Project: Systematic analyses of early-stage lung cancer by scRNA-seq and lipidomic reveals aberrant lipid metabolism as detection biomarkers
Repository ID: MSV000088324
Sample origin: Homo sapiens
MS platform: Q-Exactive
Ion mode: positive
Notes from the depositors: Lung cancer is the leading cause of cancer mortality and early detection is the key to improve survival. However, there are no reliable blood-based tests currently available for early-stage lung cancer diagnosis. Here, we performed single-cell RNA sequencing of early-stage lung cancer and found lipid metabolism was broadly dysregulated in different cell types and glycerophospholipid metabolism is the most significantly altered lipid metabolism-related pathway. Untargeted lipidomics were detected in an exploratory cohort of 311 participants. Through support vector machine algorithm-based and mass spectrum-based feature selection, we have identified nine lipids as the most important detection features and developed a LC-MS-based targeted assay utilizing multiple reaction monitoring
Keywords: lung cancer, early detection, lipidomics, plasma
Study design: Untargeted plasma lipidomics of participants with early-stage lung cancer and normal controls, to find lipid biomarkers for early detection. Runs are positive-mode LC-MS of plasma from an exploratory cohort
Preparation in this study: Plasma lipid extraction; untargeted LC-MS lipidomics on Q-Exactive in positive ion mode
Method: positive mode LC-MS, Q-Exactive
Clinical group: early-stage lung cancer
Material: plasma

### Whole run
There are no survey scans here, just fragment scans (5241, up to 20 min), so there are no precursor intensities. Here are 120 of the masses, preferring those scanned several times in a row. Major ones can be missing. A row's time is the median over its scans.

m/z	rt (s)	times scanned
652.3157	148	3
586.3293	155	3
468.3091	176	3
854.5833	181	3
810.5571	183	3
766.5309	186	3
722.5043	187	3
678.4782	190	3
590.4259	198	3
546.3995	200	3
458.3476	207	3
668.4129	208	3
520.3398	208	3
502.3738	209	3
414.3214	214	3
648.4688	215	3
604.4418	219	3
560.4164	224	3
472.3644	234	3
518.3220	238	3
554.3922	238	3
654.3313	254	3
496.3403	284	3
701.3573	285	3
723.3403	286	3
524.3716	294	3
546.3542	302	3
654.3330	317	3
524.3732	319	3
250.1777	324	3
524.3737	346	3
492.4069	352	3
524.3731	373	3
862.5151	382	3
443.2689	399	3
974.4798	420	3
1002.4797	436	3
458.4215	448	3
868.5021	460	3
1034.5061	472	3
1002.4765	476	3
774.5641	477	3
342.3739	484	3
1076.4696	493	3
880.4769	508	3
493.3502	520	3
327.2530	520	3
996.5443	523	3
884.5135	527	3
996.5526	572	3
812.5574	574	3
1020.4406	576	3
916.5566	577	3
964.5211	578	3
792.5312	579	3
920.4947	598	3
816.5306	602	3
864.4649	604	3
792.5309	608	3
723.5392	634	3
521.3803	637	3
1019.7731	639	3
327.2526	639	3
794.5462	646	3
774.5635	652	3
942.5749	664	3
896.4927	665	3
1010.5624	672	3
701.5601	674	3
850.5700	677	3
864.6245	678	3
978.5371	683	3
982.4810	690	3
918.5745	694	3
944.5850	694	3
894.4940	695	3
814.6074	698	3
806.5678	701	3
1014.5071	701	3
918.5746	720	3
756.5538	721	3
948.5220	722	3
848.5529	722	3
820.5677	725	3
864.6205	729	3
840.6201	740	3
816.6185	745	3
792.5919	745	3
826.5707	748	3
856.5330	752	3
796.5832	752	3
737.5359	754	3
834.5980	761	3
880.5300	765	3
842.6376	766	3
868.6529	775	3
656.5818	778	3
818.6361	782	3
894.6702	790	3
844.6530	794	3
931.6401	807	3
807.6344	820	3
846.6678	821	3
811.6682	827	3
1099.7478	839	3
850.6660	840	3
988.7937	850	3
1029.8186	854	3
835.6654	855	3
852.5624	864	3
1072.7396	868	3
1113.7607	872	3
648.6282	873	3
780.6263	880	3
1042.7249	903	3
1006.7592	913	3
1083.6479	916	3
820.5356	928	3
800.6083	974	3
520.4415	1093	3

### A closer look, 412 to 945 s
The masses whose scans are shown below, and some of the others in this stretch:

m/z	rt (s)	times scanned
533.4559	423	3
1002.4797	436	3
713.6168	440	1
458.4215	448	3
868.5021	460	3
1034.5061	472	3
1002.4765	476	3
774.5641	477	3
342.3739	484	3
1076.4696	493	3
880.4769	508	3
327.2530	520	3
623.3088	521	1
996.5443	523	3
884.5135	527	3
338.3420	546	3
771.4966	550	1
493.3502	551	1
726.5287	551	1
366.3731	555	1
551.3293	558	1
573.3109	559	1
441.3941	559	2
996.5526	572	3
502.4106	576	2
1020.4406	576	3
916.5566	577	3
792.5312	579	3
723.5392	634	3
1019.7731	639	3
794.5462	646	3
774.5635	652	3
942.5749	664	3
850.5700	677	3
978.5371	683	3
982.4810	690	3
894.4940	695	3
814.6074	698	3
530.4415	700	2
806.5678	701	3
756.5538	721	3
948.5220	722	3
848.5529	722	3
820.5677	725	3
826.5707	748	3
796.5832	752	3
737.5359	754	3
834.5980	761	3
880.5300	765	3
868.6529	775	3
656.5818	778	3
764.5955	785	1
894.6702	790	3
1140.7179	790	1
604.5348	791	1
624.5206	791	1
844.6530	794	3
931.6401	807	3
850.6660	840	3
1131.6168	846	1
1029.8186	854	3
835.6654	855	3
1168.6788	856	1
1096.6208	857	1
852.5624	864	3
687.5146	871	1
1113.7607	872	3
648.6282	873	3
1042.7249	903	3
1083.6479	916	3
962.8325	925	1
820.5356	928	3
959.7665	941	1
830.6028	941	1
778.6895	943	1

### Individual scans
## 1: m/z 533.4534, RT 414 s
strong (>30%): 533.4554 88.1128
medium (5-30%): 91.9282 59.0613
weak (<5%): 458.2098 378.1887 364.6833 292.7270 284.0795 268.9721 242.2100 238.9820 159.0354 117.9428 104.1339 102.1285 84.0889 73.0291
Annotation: Composition C32H62NaO4+; not identified further. Another ion of the same compound would help confirm this. Some main peaks are unassigned, so the spectrum may be mixed.

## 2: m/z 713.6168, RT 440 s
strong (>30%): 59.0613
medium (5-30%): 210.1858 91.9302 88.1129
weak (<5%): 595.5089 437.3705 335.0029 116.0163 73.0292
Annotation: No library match. Ranked ion formulas (unconfirmed): C45H81N2O4+, score 0.12. By mass alone: 88.1129 C5H14N+, 59.0613 C2H7N2+.

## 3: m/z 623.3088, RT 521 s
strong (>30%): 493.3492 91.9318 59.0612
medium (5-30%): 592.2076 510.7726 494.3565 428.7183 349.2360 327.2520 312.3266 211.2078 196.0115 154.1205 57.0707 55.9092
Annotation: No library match. Formula: undetermined. By mass alone: 59.0612 C2H7N2+, 57.0707 C4H9+.

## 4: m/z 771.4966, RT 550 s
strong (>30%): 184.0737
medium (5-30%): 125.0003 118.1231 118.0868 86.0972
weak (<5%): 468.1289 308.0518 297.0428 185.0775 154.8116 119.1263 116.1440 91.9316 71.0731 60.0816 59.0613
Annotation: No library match. Formula: undetermined. By mass alone: 118.1231 C6H16NO+, 118.0868 C5H12NO2+, 86.0972 C5H12N+.

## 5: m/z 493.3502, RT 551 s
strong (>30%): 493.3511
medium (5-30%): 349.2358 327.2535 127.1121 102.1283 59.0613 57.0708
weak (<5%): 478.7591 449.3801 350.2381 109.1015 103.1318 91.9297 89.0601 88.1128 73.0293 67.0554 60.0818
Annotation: Composition C27H50NaO6+; not identified further.

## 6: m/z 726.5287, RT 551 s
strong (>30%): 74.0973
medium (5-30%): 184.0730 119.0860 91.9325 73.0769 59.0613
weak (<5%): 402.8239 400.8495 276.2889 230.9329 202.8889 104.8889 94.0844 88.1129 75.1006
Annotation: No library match. Formula: undetermined. By mass alone: 119.0860 C9H11+, 74.0973 C4H12N+, 73.0769 C3H9N2+, 59.0613 C2H7N2+.

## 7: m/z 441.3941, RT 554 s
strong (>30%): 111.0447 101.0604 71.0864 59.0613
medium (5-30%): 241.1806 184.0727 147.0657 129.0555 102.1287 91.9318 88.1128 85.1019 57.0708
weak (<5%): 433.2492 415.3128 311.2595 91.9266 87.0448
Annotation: C27H53O4+; most likely C27H52O4 as [M+H]+. No structure assigned. Likely class: Fatty Acyls.
Chance of each structure for C27H52O4 [M+H]+:
CCCCCCCCCCCCCOC(=O)CCCCC(=O)OCCCCCCCC (in silico): 14%
not listed: 86%

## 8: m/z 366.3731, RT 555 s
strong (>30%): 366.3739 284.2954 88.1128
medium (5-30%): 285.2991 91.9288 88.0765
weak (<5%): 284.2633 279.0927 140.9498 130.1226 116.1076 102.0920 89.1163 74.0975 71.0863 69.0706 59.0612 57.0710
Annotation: C24H48NO+; most likely C24H47NO as [M+H]+. No structure assigned.

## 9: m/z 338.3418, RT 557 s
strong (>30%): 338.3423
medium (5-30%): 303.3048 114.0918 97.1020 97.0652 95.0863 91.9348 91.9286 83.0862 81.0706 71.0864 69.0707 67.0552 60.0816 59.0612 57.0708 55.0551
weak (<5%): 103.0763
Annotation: C22H44NO+; most likely C22H43NO as [M+H]+. No structure assigned.

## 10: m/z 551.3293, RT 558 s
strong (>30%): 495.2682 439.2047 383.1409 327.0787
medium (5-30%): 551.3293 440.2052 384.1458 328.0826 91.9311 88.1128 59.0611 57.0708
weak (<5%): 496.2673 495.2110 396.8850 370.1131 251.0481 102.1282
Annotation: [M+H]+ of C34H47O4P; best candidate, uncertain: bis(2,4-ditert-butylphenyl) phenyl phosphate, CC(C)(C)c1ccc(OP(=O)(Oc2ccccc2)Oc2ccc(C(C)(C)C)cc2C(C)(C)C)c(C(C)(C)C)c1.
Chance of each structure for C34H47O4P [M+H]+:
bis(2,4-ditert-butylphenyl) phenyl phosphate, CC(C)(C)c1ccc(OP(=O)(Oc2ccccc2)Oc2ccc(C(C)(C)C)cc2C(C)(C)C)c(C(C)(C)C)c1: 68%
not listed: 32%

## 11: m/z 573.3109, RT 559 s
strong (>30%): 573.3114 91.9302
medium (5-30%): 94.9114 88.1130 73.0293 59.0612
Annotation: Comes out with scan 10, and together they fit one molecule, C34H47O4P, as [M+H]+ there and [M+Na]+ here. So this ion is probably C34H47NaO4P+.

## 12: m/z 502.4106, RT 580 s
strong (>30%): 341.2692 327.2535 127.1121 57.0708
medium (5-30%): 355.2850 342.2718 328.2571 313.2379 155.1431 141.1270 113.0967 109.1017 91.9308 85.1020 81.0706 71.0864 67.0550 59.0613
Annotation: C28H56NO6+; most likely C28H52O6 as [M+NH4]+. No structure assigned. Likely class: Glycerolipids.

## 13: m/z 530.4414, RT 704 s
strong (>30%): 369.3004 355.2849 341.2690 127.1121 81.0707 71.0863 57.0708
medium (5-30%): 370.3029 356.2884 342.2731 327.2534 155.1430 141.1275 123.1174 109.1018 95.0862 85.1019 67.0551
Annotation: C30H60NO6+; most likely C30H56O6 as [M+NH4]+. No structure assigned. Likely class: Glycerolipids.

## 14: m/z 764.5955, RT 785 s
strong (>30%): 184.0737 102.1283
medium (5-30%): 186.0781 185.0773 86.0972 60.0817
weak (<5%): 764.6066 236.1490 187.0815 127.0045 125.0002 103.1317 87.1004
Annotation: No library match. Formula: undetermined. By mass alone: 102.1283 C6H16N+, 86.0972 C5H12N+, 60.0817 C3H10N+.

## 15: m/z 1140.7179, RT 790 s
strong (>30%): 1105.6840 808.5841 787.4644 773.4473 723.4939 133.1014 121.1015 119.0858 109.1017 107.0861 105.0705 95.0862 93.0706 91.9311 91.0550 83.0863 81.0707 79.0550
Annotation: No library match. Formula: undetermined. Precursor loses H2O + NH3 to 1105.6840. By mass alone: 121.1015 C9H13+, 109.1017 C8H13+, 95.0862 C7H11+, 93.0706 C7H9+, 81.0707 C6H9+.

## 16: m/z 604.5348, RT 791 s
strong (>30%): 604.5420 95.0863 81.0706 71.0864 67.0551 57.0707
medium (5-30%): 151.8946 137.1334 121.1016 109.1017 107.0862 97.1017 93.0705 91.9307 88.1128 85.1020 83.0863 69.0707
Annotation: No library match. Ranked ion formulas (unconfirmed): C35H74NO4S+, score 0.08. By mass alone: 95.0863 C7H11+, 81.0706 C6H9+, 71.0864 C5H11+, 67.0551 C5H7+, 57.0707 C4H9+.

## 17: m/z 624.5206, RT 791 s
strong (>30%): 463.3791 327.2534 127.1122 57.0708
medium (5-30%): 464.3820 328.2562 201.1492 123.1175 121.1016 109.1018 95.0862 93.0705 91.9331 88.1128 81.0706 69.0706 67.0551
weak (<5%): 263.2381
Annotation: Composition C37H70NO6+; not identified further. Likely class: Glycerolipids.

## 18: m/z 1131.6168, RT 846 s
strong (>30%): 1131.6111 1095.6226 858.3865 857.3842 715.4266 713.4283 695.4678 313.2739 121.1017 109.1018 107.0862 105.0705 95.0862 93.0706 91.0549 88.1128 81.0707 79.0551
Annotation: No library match. Formula: undetermined. By mass alone: 109.1018 C8H13+, 95.0862 C7H11+, 93.0706 C7H9+, 88.1128 C5H14N+, 81.0707 C6H9+.

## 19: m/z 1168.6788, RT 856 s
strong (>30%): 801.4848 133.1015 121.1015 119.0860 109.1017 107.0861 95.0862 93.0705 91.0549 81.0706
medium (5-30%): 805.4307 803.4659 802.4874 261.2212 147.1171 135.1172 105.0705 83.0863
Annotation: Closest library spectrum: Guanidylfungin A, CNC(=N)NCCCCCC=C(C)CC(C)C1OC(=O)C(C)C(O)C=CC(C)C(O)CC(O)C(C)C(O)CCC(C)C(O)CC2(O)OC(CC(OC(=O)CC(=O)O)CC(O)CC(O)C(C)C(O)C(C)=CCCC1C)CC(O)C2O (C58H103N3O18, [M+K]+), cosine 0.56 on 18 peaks; too weak to name it. Formula: undetermined. By mass alone: 109.1017 C8H13+, 95.0862 C7H11+, 93.0705 C7H9+, 91.0549 C7H7+, 81.0706 C6H9+.

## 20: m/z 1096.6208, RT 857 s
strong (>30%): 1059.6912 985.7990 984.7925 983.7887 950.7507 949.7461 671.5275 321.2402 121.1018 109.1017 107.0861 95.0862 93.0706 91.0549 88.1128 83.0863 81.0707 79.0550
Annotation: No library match. Formula: undetermined. By mass alone: 109.1017 C8H13+, 95.0862 C7H11+, 93.0706 C7H9+, 81.0707 C6H9+, 79.0550 C6H7+.

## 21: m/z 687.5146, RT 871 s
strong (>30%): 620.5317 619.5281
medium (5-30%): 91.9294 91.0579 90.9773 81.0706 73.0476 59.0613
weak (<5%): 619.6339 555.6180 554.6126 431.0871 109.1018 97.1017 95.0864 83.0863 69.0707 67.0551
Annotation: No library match. Formula: undetermined. By mass alone: 81.0706 C6H9+, 59.0613 C2H7N2+.

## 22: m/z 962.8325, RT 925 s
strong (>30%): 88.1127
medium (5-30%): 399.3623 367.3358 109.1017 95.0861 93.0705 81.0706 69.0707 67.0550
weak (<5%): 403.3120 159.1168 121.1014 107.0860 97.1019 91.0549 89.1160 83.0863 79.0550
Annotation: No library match. Formula: undetermined. By mass alone: 109.1017 C8H13+, 95.0861 C7H11+, 88.1127 C5H14N+, 81.0706 C6H9+, 67.0550 C5H7+.

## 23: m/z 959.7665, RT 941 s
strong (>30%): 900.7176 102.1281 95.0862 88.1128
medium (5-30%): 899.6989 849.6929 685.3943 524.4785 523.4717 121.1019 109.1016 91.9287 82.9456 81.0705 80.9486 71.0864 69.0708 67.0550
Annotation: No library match. Formula: undetermined. By mass alone: 102.1281 C6H16N+, 95.0862 C7H11+, 88.1128 C5H14N+, 81.0705 C6H9+, 67.0550 C5H7+.

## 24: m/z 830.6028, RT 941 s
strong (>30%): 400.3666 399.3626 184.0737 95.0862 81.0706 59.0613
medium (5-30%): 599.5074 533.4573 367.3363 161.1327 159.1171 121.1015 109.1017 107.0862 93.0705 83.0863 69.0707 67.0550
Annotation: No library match. Formula: undetermined. By mass alone: 109.1017 C8H13+, 95.0862 C7H11+, 81.0706 C6H9+, 67.0550 C5H7+, 59.0613 C2H7N2+.

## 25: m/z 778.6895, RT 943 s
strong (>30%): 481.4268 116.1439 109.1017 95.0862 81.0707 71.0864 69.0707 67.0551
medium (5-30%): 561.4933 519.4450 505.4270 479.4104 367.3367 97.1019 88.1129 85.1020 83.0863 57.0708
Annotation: Composition C48H92NO6+; not identified further. Likely class: Glycerolipids.

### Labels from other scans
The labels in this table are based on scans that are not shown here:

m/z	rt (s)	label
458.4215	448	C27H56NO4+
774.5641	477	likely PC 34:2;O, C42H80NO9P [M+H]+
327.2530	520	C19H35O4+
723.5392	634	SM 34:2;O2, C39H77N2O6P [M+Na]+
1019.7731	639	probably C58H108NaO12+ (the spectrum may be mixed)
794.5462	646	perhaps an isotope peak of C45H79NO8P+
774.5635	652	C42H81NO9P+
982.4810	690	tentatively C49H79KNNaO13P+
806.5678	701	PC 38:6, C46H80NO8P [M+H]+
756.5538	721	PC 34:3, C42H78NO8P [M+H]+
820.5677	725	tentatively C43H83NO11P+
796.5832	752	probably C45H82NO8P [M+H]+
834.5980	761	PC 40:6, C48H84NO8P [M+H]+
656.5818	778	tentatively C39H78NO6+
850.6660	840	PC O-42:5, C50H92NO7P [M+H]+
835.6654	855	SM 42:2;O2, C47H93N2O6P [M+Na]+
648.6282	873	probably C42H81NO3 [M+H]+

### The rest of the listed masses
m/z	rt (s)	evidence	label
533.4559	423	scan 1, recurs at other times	probably C32H62NaO4+ (the spectrum may be mixed) (perhaps background, or a peak's tail)
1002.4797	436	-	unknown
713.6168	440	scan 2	unknown
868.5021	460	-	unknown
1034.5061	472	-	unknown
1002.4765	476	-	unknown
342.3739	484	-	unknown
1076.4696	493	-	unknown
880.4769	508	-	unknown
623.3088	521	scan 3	unknown
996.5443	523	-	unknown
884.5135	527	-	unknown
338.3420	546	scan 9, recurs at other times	probably C22H43NO [M+H]+ (perhaps background, or a peak's tail)
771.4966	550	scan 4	unknown
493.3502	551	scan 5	probably C27H50NaO6+
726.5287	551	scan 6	unknown
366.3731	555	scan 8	probably C24H47NO [M+H]+
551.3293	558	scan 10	tentatively bis(2,4-ditert-butylphenyl) phenyl phosphate, C34H47O4P [M+H]+, usually a lab contaminant
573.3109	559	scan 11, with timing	probably [M+Na]+ of the molecule that gives 551.3293 (tentatively bis(2,4-ditert-butylphenyl) phenyl phosphate), usually a lab contaminant
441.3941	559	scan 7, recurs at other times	probably C27H52O4 [M+H]+ (perhaps background, or a peak's tail)
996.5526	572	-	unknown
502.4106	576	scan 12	probably C28H52O6 [M+NH4]+
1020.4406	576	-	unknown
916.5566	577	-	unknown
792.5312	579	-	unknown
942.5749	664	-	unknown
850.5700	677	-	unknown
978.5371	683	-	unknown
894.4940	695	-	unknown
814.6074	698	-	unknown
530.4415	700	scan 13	probably C30H56O6 [M+NH4]+
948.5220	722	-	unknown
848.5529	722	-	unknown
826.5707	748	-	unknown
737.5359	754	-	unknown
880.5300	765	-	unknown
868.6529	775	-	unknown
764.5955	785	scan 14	unknown
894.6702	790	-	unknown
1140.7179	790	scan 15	unknown
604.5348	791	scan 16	unknown
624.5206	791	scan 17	C37H70NO6+
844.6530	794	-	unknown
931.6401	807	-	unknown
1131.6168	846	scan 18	unknown
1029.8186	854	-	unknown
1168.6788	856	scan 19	unknown
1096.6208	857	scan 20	unknown
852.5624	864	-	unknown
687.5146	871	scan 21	unknown
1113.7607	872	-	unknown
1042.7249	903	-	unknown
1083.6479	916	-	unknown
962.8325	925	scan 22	unknown
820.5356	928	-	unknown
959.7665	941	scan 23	unknown
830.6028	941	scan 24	unknown
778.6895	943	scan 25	C48H92NO6+

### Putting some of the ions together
- At 558 s, 2 masses probably come from one molecule, tentatively bis(2,4-ditert-butylphenyl) phenyl phosphate (C34H47O4P), usually a lab contaminant: 551.3293 [M+H]+ and 573.3109 [M+Na]+.